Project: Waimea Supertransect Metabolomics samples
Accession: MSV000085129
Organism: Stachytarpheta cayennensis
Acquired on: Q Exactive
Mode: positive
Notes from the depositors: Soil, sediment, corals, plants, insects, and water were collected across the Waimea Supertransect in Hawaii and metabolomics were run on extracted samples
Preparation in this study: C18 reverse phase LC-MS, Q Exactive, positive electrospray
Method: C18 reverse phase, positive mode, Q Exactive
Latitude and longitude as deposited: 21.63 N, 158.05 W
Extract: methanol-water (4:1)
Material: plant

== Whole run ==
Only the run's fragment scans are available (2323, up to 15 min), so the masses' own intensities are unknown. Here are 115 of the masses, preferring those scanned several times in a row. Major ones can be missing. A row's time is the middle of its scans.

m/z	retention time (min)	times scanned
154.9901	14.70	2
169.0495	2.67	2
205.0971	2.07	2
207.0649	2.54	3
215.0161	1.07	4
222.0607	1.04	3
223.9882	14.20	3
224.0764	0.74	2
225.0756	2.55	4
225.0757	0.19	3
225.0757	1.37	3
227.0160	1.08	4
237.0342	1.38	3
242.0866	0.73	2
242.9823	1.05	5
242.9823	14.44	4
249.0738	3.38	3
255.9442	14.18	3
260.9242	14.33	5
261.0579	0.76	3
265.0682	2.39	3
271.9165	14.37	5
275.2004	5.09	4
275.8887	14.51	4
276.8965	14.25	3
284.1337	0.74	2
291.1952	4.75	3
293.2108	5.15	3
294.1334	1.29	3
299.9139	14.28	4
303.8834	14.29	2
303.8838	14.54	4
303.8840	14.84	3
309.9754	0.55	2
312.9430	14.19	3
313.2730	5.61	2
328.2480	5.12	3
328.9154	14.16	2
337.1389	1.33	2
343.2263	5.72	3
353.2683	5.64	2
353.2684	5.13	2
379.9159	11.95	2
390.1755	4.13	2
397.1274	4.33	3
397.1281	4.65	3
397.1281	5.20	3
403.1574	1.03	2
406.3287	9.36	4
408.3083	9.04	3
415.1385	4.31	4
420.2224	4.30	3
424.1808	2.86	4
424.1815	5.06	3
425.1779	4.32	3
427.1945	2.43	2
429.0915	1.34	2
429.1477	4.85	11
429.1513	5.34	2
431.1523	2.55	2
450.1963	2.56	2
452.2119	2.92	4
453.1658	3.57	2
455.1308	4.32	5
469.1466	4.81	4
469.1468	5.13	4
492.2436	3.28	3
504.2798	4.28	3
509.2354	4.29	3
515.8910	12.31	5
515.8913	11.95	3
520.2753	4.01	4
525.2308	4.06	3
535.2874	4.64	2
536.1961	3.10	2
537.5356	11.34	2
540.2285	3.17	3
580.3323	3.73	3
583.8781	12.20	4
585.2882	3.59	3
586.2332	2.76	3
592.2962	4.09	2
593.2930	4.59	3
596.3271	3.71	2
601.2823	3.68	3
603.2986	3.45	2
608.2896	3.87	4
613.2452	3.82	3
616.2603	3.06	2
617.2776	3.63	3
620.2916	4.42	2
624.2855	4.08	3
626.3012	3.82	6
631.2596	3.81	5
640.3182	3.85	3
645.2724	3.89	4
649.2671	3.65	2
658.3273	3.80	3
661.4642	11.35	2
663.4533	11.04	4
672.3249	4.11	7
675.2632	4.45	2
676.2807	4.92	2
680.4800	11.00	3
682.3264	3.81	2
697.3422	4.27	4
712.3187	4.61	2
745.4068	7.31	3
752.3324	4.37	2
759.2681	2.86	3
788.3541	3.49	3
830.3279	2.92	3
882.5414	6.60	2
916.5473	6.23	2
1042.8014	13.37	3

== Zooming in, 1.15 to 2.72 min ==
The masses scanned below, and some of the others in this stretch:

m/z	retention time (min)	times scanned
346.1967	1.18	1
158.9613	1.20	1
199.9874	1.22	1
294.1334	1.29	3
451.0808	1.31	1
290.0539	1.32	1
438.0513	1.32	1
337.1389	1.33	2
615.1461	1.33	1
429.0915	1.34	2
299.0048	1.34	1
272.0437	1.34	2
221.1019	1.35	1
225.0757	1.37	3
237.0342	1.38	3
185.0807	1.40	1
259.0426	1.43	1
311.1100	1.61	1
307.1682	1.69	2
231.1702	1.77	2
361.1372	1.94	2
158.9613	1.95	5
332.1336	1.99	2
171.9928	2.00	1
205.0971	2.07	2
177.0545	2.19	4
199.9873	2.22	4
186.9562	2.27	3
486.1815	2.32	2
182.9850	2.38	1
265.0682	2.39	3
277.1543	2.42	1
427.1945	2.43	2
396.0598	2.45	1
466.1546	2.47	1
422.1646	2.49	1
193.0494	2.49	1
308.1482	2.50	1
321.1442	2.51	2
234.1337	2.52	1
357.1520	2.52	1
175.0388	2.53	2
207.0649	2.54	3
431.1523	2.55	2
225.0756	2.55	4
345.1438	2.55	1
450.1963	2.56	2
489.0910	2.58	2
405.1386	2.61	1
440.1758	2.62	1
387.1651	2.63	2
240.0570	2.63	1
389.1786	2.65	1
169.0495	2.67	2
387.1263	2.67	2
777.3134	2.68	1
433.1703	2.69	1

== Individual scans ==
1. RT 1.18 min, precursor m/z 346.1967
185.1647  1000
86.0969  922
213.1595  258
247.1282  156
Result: Likely formula C15H27N3O6 ([M+H]+, ion C15H28N3O6+). Likely class: Polypeptides.
Peaks:
- 247.1282 = C10H19N2O5+
- 213.1595 = C11H21N2O2+
- 185.1647 = C10H21N2O+
- 86.0969 = C5H12N+

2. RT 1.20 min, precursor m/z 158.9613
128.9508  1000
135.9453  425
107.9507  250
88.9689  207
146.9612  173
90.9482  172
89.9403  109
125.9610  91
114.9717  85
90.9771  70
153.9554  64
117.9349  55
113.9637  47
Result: Reads as salt cluster ion.

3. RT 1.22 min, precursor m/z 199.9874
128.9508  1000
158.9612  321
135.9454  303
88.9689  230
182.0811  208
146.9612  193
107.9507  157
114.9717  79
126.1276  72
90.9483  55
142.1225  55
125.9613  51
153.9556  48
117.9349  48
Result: Reads as inorganic or metal-containing ion.

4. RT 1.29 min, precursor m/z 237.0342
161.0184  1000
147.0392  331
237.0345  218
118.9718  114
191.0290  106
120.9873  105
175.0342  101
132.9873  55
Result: Reads as inorganic or metal-containing ion. This scan alone may not settle the call.

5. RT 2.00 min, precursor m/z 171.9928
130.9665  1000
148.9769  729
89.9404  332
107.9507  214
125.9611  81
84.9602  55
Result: Reads as inorganic or metal-containing ion.

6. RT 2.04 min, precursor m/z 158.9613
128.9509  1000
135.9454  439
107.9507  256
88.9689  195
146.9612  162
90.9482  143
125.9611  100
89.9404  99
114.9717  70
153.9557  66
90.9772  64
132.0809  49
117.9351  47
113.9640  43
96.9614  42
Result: Reads as salt cluster ion.

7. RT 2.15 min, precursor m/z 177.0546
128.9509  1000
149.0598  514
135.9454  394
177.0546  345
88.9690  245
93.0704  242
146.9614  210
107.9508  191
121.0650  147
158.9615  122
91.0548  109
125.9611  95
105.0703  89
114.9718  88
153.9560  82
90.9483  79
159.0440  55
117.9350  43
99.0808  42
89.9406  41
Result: Best ion formula, uncertain: C10H9O3+. Some main peaks are unassigned, so the spectrum may be mixed.

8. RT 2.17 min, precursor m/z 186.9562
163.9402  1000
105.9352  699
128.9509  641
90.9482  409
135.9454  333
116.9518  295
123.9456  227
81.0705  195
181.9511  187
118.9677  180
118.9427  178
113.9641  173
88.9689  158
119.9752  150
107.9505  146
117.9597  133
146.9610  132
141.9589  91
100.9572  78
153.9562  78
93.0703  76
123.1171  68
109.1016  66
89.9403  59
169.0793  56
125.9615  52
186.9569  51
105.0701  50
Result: Reads as inorganic or metal-containing ion.

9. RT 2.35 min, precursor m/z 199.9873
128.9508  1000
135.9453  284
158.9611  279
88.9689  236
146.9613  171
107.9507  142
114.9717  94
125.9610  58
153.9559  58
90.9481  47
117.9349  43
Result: Reads as inorganic or metal-containing ion.

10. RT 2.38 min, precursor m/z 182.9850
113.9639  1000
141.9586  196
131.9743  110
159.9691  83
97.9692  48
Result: Reads as inorganic or metal-containing ion.

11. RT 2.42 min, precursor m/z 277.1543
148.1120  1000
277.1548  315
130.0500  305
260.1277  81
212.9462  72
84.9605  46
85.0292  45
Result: Likely formula C15H20N2O3 ([M+H]+, ion C15H21N2O3+). Likely class: Carboxylic acids and derivatives.
Peaks:
- 277.1548 = precursor
- 260.1277 = C15H18NO3+
- 148.1120 = C10H14N+
- 130.0500 = C5H8NO3+
- 85.0292 = C4H5O2+
Structure candidates for C15H20N2O3 [M+H]+, most likely first:
- NC(CCC(=O)Nc1cccc2c1CCCC2)C(=O)O (in silico): 13%
- NC(CCC(=O)Nc1ccc2c(c1)CCCC2)C(=O)O (in silico): 4%
- other: 83%

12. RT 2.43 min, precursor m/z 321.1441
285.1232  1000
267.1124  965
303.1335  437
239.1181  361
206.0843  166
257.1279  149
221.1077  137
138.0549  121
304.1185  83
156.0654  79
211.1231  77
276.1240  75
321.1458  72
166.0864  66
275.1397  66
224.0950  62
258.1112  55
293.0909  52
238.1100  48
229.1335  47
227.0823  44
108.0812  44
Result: Tentatively Cc1ncc(CO)c(Cc2nc(C)c(O)c(CO)c2CO)c1O or a related isomer (C16H20N2O5, [M+H]+). Likely class: Pyridines and derivatives.
Peaks:
- 321.1458 = precursor
- 304.1185 = C16H18NO5+
- 303.1335 = C16H19N2O4+
- 285.1232 = C16H17N2O3+
- 276.1240 = C15H18NO4+
- 275.1397 = C15H19N2O3+
- 267.1124 = C16H15N2O2+
- 257.1279 = C15H17N2O2+
- 239.1181 = C15H15N2O+
- 229.1335 = C14H17N2O+
- 227.0823 = C13H11N2O2+
- 221.1077 = C15H13N2+
- 211.1231 = C14H15N2+
- 206.0843 = C14H10N2+•
- 166.0864 = C9H12NO2+
- 156.0654 = C7H10NO3+
- 138.0549 = C7H8NO2+
- 108.0812 = C7H10N+
Structure candidates for C16H20N2O5 [M+H]+, most likely first:
- Cc1ncc(CO)c(Cc2nc(C)c(O)c(CO)c2CO)c1O: 32%
- Cc1ncc(CO)c(CO)c1Oc1c(C)ncc(CO)c1CO: 5%
- Cc1ncc(Cc2nc(C)c(O)c(CO)c2CO)c(CO)c1O: 4%
- other: 59%

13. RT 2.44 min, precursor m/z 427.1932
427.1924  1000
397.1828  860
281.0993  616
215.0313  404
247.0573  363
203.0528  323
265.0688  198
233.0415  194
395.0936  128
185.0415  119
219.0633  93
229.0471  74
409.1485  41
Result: Best ion formula, uncertain: C19H32NaO9+. This scan alone may not settle the call.
Peaks:
- 427.1924 = precursor
- 397.1828 = C18H30NaO8+
- 281.0993 = C12H18NaO6+
- 265.0688 = C11H14NaO6+
- 219.0633 = C10H12NaO4+
- 203.0528 = C6H12NaO6+
- 185.0415 = C6H10NaO5+

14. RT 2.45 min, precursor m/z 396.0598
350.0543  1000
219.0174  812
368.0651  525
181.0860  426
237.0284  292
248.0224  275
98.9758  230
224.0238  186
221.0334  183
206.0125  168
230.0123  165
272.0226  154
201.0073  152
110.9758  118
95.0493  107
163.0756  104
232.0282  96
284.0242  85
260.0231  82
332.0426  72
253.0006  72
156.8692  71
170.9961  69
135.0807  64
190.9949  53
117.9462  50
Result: Losses from the precursor: CO to 368.0651, CH2O2 to 350.0543. By mass alone: 135.0807 C9H11O+, 95.0493 C6H7O+. No formula scored well. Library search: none.

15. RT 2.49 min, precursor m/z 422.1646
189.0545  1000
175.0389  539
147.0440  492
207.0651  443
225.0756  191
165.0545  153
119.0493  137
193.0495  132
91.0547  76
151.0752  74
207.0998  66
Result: Tentatively gardenoside, COC(=O)C1=COC(OC2OC(CO)C(O)C(O)C2O)C2C1C=CC2(O)CO or a related isomer (C17H24O11, [M+NH4]+). Likely class: Prenol lipids.
Peaks:
- 225.0756 = C11H13O5+
- 207.0651 = C11H11O4+
- 193.0495 = C10H9O4+
- 189.0545 = C11H9O3+
- 175.0389 = C10H7O3+
- 165.0545 = C9H9O3+
- 151.0752 = C9H11O2+
- 147.0440 = C9H7O2+
- 119.0493 = C8H7O+
- 91.0547 = C7H7+

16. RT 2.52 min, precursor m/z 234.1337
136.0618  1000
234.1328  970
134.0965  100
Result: By mass alone: 136.0618 C5H6N5+. Possible markers: 136.0618 (protonated adenine). No formula scored well. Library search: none.

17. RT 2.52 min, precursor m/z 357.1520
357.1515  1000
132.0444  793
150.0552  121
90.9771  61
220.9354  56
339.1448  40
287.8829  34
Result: Best ion formula, uncertain: C15H26NaO8+. This ion alone may not settle the call.

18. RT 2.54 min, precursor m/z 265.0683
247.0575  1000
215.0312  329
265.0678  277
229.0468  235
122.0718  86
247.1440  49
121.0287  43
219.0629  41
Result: Best ion formula, uncertain: C11H14NaO6+.
Peaks:
- 265.0678 = precursor
- 247.0575 = C11H12NaO5+
- 219.0629 = C10H12NaO4+
- 121.0287 = C7H5O2+
Structure candidates for C11H14O6 [M+Na]+, most likely first:
- COC(=O)C1=COC(O)C2C(CO)=CCC12O (in silico): 11%
- COC(=O)C1=COC(O)=C2C(C)(O)CCC12O: 6%
- COC(=O)C1=COC(O)C2C(C)=CC(O)C12O: 6%
- COC(=O)C1=COC(O)C2C1C=CC2(O)CO: 5%
- other: 72%

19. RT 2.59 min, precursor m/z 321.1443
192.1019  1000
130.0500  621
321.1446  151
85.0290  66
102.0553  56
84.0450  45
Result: Likely formula C16H20N2O5 ([M+H]+, ion C16H21N2O5+). Likely class: Carboxylic acids and derivatives.
Peaks:
- 321.1446 = precursor
- 192.1019 = C11H14NO2+
- 130.0500 = C5H8NO3+
- 102.0553 = C4H8NO2+
- 85.0290 = C4H5O2+
- 84.0450 = C4H6NO+

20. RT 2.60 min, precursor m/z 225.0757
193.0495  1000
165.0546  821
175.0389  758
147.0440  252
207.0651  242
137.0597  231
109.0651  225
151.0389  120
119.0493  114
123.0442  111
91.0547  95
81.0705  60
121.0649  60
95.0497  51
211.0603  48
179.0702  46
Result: Composition C11H13O5+; not identified further.
Peaks:
- 211.0603 = C10H11O5+
- 207.0651 = C11H11O4+
- 193.0495 = C10H9O4+
- 179.0702 = C10H11O3+
- 175.0389 = C10H7O3+
- 165.0546 = C9H9O3+
- 151.0389 = C8H7O3+
- 147.0440 = C9H7O2+
- 137.0597 = C8H9O2+
- 123.0442 = C7H7O2+
- 121.0649 = C8H9O+
- 119.0493 = C8H7O+
- 109.0651 = C7H9O+
- 95.0497 = C6H7O+
- 91.0547 = C7H7+
- 81.0705 = C6H9+

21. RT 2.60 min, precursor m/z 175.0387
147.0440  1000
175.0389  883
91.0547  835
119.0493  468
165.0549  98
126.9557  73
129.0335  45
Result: Composition C10H7O3+; not identified further.
Peaks:
- 175.0389 = precursor
- 147.0440 = C9H7O2+
- 129.0335 = C9H5O+
- 119.0493 = C8H7O+
- 91.0547 = C7H7+

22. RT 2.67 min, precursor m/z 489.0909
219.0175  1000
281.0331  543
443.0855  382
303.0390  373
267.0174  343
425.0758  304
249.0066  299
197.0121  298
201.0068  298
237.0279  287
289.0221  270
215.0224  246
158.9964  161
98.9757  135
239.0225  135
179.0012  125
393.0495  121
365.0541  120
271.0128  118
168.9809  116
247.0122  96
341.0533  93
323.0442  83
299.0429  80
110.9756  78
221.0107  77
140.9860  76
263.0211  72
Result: Reads as metal adduct ion.

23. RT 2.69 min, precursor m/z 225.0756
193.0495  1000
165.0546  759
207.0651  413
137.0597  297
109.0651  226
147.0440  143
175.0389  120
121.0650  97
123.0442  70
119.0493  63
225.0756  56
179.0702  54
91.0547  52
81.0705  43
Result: Composition C11H13O5+; not identified further.
Peaks:
- 225.0756 = precursor
- 207.0651 = C11H11O4+
- 193.0495 = C10H9O4+
- 179.0702 = C10H11O3+
- 175.0389 = C10H7O3+
- 165.0546 = C9H9O3+
- 147.0440 = C9H7O2+
- 137.0597 = C8H9O2+
- 123.0442 = C7H7O2+
- 121.0650 = C8H9O+
- 119.0493 = C8H7O+
- 109.0651 = C7H9O+
- 91.0547 = C7H7+
- 81.0705 = C6H9+

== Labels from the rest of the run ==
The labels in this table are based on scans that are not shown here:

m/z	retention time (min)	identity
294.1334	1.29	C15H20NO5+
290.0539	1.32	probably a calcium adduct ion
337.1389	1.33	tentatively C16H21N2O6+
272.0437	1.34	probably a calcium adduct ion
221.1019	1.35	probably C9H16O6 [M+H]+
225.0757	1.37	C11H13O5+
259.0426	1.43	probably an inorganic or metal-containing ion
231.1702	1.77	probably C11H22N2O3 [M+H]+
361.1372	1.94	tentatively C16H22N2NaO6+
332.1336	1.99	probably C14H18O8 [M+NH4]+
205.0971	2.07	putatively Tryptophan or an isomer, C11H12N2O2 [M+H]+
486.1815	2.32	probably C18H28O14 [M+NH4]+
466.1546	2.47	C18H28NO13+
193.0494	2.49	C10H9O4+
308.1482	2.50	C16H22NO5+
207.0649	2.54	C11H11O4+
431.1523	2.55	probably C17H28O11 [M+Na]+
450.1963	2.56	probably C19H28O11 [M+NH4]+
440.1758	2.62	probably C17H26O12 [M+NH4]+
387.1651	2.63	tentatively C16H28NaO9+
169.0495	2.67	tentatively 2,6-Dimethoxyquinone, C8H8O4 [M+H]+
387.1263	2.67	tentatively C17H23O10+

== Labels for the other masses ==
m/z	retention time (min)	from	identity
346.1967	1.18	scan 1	probably C15H27N3O6 [M+H]+
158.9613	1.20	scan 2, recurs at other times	probably a salt cluster ion (perhaps background, or a peak's tail)
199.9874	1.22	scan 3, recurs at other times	probably an inorganic or metal-containing ion (perhaps background, or a peak's tail)
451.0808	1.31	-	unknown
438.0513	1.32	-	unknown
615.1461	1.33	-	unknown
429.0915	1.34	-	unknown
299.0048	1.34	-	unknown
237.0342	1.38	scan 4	probably an inorganic or metal-containing ion
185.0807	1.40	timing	probably [M+H-2H2O]+ of the molecule that gives 221.1019 (C9H16O6)
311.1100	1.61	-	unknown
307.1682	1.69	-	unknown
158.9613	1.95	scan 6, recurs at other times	probably a salt cluster ion (perhaps background, or a peak's tail)
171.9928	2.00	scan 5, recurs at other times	probably an inorganic or metal-containing ion (perhaps background, or a peak's tail)
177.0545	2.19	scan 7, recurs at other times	tentatively C10H9O3+ (the spectrum may be mixed) (perhaps background, or a peak's tail)
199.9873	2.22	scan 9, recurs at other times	probably an inorganic or metal-containing ion (perhaps background, or a peak's tail)
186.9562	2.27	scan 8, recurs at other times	probably an inorganic or metal-containing ion (perhaps background, or a peak's tail)
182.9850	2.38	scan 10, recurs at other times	probably an inorganic or metal-containing ion (perhaps background, or a peak's tail)
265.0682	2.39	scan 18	tentatively C11H14NaO6+
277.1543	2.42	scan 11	probably C15H20N2O3 [M+H]+
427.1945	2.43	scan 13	tentatively C19H32NaO9+
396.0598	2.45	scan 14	unknown
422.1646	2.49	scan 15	tentatively gardenoside or an isomer, C17H24O11 [M+NH4]+
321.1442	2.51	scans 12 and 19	tentatively Cc1ncc(CO)c(Cc2nc(C)c(O)c(CO)c2CO)c1O or an isomer, C16H20N2O5 [M+H]+
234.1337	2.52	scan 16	unknown
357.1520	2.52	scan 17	tentatively C15H26NaO8+
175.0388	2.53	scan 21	C10H7O3+
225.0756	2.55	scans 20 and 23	C11H13O5+
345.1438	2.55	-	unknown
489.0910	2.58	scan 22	probably a metal adduct ion
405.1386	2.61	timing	probably [M+H-H2O]+ of the molecule that gives 440.1758 (C17H26O12)
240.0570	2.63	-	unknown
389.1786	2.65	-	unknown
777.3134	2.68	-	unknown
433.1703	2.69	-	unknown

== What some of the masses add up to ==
- At 1.35 min, 2 masses probably come from one molecule, C9H16O6: 221.1019 [M+H]+ and 185.0807 [M+H-2H2O]+.
- At 2.62 min, 2 masses probably come from one molecule, C17H26O12: 440.1758 [M+NH4]+ and 405.1386 [M+H-H2O]+.